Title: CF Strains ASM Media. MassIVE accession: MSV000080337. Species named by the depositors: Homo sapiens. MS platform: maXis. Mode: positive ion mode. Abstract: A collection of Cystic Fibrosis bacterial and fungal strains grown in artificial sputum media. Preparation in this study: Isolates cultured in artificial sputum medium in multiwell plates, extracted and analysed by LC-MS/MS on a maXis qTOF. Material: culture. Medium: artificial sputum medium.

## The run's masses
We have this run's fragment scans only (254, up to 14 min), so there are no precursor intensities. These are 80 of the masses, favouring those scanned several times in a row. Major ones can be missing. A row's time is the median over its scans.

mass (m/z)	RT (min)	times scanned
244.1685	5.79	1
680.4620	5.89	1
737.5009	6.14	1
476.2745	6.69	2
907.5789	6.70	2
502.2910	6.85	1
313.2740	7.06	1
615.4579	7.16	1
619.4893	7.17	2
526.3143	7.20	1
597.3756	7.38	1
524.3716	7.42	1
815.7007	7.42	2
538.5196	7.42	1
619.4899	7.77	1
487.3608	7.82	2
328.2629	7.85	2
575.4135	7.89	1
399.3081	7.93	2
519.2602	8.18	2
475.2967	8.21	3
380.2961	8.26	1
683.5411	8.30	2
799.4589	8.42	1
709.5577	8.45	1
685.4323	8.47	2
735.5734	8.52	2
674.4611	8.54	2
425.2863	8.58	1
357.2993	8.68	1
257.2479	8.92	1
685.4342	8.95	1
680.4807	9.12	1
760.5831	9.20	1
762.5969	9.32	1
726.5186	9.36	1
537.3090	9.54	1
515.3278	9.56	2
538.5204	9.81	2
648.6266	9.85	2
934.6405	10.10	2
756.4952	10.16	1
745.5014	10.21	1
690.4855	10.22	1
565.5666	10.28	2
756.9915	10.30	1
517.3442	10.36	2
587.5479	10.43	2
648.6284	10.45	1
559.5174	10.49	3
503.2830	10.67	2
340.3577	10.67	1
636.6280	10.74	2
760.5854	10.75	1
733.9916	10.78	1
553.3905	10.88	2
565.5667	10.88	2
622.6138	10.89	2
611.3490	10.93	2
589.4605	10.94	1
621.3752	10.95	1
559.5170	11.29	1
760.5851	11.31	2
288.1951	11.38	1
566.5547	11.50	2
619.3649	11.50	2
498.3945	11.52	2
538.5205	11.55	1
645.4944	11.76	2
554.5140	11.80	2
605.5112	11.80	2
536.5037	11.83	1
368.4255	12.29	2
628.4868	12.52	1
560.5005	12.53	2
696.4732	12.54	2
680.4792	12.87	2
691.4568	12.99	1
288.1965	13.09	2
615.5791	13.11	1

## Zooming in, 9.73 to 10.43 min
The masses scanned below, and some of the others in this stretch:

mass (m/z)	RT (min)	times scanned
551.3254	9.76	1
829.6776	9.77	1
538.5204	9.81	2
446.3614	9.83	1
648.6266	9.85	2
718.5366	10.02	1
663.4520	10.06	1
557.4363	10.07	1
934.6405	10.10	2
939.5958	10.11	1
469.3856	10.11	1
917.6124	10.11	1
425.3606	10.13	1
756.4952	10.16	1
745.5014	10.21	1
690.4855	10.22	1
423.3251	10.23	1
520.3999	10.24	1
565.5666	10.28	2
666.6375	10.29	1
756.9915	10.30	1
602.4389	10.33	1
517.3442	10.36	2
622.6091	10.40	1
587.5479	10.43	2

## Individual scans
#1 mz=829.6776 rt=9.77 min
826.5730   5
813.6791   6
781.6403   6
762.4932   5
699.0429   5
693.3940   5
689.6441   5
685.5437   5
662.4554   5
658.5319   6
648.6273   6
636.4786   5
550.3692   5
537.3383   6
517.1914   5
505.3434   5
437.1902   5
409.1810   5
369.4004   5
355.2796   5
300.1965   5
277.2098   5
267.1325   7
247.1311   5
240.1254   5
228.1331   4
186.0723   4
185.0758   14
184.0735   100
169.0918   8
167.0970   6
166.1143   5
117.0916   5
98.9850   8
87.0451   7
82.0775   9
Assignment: Best ion formula, uncertain: C47H94N2O7P+.
Peak formulas, by exact mass: 87.0451 = C4H7O2+; 98.9850 = H4O4P+; 117.0916 = C6H13O2+; 184.0735 = C5H15NO4P+; 247.1311 = C15H19O3+; 267.1325 = C13H19N2O4+; 300.1965 = C19H26NO2+; 505.3434 = C25H50N2O6P+; 648.6273 = C42H82NO3+

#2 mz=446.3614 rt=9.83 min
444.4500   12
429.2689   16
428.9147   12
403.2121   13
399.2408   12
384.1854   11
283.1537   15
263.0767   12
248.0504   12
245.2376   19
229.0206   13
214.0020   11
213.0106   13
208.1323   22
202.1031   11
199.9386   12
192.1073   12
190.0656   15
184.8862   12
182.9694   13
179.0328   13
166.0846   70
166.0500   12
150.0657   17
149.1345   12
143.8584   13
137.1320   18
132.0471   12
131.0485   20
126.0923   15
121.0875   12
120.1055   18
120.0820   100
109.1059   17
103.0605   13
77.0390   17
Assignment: Likely formula C28H47NO3 ([M+H]+, ion C28H48NO3+). Some main peaks are unassigned, so the spectrum may be mixed.

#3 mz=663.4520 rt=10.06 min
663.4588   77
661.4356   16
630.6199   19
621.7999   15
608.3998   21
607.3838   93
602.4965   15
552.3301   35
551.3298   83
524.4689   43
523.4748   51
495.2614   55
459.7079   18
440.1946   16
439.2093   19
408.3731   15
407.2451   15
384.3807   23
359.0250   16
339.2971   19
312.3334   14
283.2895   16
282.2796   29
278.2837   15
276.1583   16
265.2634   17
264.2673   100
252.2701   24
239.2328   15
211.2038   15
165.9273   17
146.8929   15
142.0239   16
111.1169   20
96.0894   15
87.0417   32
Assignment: Composition C42H64O4P+; not identified further. A better scan would help confirm this. Some main peaks are unassigned, so the spectrum may be mixed.

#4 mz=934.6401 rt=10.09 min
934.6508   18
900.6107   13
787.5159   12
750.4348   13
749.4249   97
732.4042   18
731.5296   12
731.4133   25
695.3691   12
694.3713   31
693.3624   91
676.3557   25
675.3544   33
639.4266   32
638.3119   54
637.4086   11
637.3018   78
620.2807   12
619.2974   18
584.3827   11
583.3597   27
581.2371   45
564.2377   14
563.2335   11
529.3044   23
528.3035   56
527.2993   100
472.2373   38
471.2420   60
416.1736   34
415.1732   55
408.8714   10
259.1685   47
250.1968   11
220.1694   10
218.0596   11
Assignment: Best ion formula, uncertain: C56H88NO10+. Another ion of the same compound would help confirm this.
Peak formulas, by exact mass: 218.0596 = C15H8NO+; 220.1694 = C14H22NO+; 259.1685 = C17H23O2+; 415.1732 = C23H27O7+; 416.1736 = C22H26NO7+; 527.2993 = C31H43O7+; 581.2371 = C32H37O10+; 583.3597 = C35H51O7+; 584.3827 = C31H54NO9+; 637.3018 = C36H45O10+; 637.4086 = C39H57O7+; 639.4266 = C39H59O7+; 693.3624 = C40H53O10+; 731.5296 = C47H71O6+; 749.4249 = C44H61O10+; 787.5159 = C49H71O8+; 934.6508 = precursor

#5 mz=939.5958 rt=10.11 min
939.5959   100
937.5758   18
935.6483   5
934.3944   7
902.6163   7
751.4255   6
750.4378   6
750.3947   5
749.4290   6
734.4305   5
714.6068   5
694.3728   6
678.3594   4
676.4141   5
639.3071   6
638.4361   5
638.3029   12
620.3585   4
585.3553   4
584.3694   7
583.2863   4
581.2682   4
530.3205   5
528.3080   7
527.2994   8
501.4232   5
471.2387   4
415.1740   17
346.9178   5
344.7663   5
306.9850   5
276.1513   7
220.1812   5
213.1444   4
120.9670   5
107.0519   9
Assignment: Best ion formula, uncertain: C56H84NaO10+. Another ion of the same compound would help confirm this.
Peak formulas, by exact mass: 213.1444 = C10H22NaO3+; 581.2682 = C31H42NaO9+; 939.5959 = precursor

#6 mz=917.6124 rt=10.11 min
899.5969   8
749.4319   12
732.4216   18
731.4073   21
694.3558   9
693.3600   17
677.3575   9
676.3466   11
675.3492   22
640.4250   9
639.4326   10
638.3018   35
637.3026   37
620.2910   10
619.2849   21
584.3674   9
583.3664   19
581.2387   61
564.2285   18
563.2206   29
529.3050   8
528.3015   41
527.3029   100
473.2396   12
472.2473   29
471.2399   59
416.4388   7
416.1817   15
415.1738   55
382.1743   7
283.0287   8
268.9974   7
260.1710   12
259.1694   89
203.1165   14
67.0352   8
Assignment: [M+H]+ of C56H84O10, probably CC(C)(C)c1cc(CCC(=O)OCC(CO)(COC(=O)CCc2cc(C(C)(C)C)c(O)c(C(C)(C)C)c2)COC(=O)CCc2cc(C(C)(C)C)c(O)c(C(C)(C)C)c2)cc(C(C)(C)C)c1O.
Candidates for C56H84O10 [M+H]+, with the chance of each: CC(C)(C)c1cc(CCC(=O)OCC(CO)(COC(=O)CCc2cc(C(C)(C)C)c(O)c(C(C)(C)C)c2)COC(=O)CCc2cc(C(C)(C)C)c(O)c(C(C)(C)C)c2)cc(C(C)(C)C)c1O (70%); not listed (30%)
Peak formulas, by exact mass: 259.1694 = C17H23O2+; 415.1738 = C23H27O7+; 471.2399 = C27H35O7+; 473.2396 = C23H37O10+; 527.3029 = C31H43O7+; 581.2387 = C32H37O10+; 583.3664 = C35H51O7+; 637.3026 = C36H45O10+; 675.3492 = C40H51O9+; 693.3600 = C40H53O10+; 749.4319 = C44H61O10+; 899.5969 = C56H83O9+ (loss of H2O)

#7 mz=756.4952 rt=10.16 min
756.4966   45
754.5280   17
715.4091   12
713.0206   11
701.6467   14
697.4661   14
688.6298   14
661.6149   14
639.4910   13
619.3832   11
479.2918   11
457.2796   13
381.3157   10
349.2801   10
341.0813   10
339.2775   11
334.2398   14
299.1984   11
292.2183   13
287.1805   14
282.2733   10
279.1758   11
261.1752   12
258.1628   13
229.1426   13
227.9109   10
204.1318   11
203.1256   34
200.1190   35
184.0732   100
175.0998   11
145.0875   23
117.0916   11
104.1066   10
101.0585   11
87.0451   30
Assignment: Small ions: 104.1066 C5H14NO+, 87.0451 C4H7O2+.

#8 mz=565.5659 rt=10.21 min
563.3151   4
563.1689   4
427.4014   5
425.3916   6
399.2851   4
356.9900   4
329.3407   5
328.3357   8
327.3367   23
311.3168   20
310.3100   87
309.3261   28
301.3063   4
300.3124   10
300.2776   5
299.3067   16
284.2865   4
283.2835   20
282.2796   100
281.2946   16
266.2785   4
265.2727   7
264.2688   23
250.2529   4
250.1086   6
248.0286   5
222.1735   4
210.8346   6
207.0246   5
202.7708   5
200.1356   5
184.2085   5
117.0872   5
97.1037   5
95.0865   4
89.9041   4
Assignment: Likely N-[2-(hexadecanoylamino)ethyl]octadecanamide, CCCCCCCCCCCCCCCCCC(=O)NCCNC(=O)CCCCCCCCCCCCCCC or a close isomer (C36H72N2O2, [M+H]+).
Peak formulas, by exact mass: 95.0865 = C7H11+; 250.2529 = C17H32N+; 264.2688 = C18H34N+; 281.2946 = C18H37N2+; 282.2796 = C18H36NO+; 299.3067 = C18H39N2O+; 309.3261 = C20H41N2+; 310.3100 = C20H40NO+; 327.3367 = C20H43N2O+

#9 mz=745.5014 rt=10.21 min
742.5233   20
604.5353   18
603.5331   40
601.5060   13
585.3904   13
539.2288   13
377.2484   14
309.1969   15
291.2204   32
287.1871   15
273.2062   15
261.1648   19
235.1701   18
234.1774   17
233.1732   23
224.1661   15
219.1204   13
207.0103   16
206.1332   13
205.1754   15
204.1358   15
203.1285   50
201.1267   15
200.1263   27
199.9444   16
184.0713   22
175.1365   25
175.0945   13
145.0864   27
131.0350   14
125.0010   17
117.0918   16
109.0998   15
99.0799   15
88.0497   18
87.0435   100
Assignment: Small ions: 117.0918 C6H13O2+, 87.0435 C4H7O2+.

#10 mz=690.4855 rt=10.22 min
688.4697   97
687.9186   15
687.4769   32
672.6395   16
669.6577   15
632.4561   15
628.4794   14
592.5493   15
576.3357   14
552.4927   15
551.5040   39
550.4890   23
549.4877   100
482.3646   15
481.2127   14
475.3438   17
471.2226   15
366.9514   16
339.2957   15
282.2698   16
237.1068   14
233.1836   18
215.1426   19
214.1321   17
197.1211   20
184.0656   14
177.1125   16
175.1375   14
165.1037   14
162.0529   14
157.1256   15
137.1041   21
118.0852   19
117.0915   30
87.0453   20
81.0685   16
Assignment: Small ions: 118.0852 C5H12NO2+, 87.0453 C4H7O2+.

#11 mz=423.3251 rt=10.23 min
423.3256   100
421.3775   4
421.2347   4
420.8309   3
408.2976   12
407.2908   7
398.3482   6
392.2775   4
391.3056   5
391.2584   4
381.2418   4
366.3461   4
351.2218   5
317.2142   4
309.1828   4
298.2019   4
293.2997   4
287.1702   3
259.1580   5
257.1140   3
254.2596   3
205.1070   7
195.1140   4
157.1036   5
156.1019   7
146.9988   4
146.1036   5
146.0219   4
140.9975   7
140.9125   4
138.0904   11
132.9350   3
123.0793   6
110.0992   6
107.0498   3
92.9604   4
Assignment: Best ion formula, uncertain: C29H43O2+. A better scan would help confirm this.

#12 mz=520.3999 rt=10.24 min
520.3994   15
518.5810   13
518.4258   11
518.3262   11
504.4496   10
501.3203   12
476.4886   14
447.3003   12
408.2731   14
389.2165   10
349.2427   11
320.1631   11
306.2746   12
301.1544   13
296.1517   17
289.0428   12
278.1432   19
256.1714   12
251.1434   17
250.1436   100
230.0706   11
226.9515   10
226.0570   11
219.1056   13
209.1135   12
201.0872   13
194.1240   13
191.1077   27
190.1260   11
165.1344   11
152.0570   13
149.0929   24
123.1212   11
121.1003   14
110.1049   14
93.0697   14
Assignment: Best ion formula, uncertain: C31H54NO5+.

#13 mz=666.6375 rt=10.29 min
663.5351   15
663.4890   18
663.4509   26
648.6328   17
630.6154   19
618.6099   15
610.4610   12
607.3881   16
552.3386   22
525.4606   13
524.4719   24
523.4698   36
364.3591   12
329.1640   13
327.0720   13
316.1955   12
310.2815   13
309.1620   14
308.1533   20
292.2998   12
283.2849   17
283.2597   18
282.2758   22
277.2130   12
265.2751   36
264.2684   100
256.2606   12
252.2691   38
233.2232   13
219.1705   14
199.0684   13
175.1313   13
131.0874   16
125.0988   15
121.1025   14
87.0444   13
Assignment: Probably Cer 42:1;O3, C42H83NO4, as [M+H]+.

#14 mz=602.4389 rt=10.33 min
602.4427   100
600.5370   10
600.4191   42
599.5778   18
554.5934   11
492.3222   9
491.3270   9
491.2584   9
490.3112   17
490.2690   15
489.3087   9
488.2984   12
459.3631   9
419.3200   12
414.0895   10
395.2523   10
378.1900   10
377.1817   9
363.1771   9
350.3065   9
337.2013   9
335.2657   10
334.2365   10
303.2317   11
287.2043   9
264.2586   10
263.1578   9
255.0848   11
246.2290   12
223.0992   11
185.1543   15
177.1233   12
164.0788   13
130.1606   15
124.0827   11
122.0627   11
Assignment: Best ion formula, uncertain: C34H61NNaO6+. A better scan would help confirm this.

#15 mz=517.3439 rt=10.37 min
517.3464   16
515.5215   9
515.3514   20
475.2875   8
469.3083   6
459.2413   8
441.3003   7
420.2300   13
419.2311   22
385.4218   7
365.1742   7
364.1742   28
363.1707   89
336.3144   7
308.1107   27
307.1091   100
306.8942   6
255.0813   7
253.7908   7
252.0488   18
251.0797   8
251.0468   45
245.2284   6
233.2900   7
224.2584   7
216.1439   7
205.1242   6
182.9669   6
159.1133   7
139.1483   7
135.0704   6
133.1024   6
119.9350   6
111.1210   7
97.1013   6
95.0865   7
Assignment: Likely formula C31H49O4P ([M+H]+, ion C31H50O4P+). Likely class: Organic phosphoric acids and derivatives.
Candidates for C31H49O4P [M+H]+, with the chance of each: CC(C)OP(=O)(Oc1ccc(C(C)(C)C)cc1C(C)(C)C)Oc1ccc(C(C)(C)C)cc1C(C)(C)C (in silico) (14%); CCCOP(=O)(Oc1ccc(C(C)(C)C)cc1C(C)(C)C)Oc1ccc(C(C)(C)C)cc1C(C)(C)C (in silico) (6%); not listed (80%)
Peak formulas, by exact mass: 95.0865 = C7H11+; 97.1013 = C7H13+; 133.1024 = C10H13+; 139.1483 = C10H19+; 245.2284 = C18H29+; 251.0468 = C12H12O4P+; 307.1091 = C16H20O4P+; 363.1707 = C20H28O4P+; 419.2311 = C24H36O4P+ (loss of C7H14); 517.3464 = precursor

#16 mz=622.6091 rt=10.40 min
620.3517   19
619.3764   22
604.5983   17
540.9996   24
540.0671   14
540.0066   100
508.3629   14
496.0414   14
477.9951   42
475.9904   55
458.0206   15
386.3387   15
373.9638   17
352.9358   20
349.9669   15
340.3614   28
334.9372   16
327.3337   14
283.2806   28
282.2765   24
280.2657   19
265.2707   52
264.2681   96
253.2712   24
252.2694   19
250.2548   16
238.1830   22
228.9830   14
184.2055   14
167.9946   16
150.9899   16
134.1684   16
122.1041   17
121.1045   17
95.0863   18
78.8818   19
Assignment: Best ion formula, uncertain: C40H80NO3+. A better scan would help confirm this.

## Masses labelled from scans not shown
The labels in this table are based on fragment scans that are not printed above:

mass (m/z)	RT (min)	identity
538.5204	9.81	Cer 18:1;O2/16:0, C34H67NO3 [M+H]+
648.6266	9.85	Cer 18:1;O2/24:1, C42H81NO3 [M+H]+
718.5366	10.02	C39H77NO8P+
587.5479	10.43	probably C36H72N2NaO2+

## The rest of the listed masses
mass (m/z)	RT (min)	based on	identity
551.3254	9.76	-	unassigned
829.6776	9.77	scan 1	tentatively C47H94N2O7P+
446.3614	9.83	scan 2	probably C28H47NO3 [M+H]+ (the spectrum may be mixed)
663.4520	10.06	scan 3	probably C42H64O4P+ (the spectrum may be mixed)
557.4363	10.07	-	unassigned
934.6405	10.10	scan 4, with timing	probably [M+NH4]+ of the molecule that gives 917.6124 (C56H84O10), usually a lab contaminant
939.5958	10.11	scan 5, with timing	probably [M+Na]+ of the molecule that gives 917.6124 (C56H84O10), usually a lab contaminant
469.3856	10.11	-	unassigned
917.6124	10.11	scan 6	likely CC(C)(C)c1cc(CCC(=O)OCC(CO)(COC(=O)CCc2cc(C(C)(C)C)c(O)c(C(C)(C)C)c2)COC(=O)CCc2cc(C(C)(C)C)c(O)c(C(C)(C)C)c2)cc(C(C)(C)C)c1O, C56H84O10 [M+H]+, usually a lab contaminant
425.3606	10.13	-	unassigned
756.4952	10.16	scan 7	unassigned
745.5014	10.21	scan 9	unassigned
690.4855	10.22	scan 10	unassigned
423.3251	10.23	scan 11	tentatively C29H43O2+
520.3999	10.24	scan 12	tentatively C31H54NO5+
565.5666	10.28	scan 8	likely N-[2-(hexadecanoylamino)ethyl]octadecanamide or an isomer, C36H72N2O2 [M+H]+, usually a lab contaminant
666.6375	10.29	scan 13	likely Cer 42:1;O3, C42H83NO4 [M+H]+
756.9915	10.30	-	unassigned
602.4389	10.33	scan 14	tentatively C34H61NNaO6+
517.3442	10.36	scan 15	probably C31H49O4P [M+H]+
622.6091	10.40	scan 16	tentatively C40H80NO3+

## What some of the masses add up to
- At 10.11 min, 3 masses probably come from one molecule, likely CC(C)(C)c1cc(CCC(=O)OCC(CO)(COC(=O)CCc2cc(C(C)(C)C)c(O)c(C(C)(C)C)c2)COC(=O)CCc2cc(C(C)(C)C)c(O)c(C(C)(C)C)c2)cc(C(C)(C)C)c1O (C56H84O10), usually a lab contaminant: 917.6124 [M+H]+, 939.5958 [M+Na]+ and 934.6405 [M+NH4]+.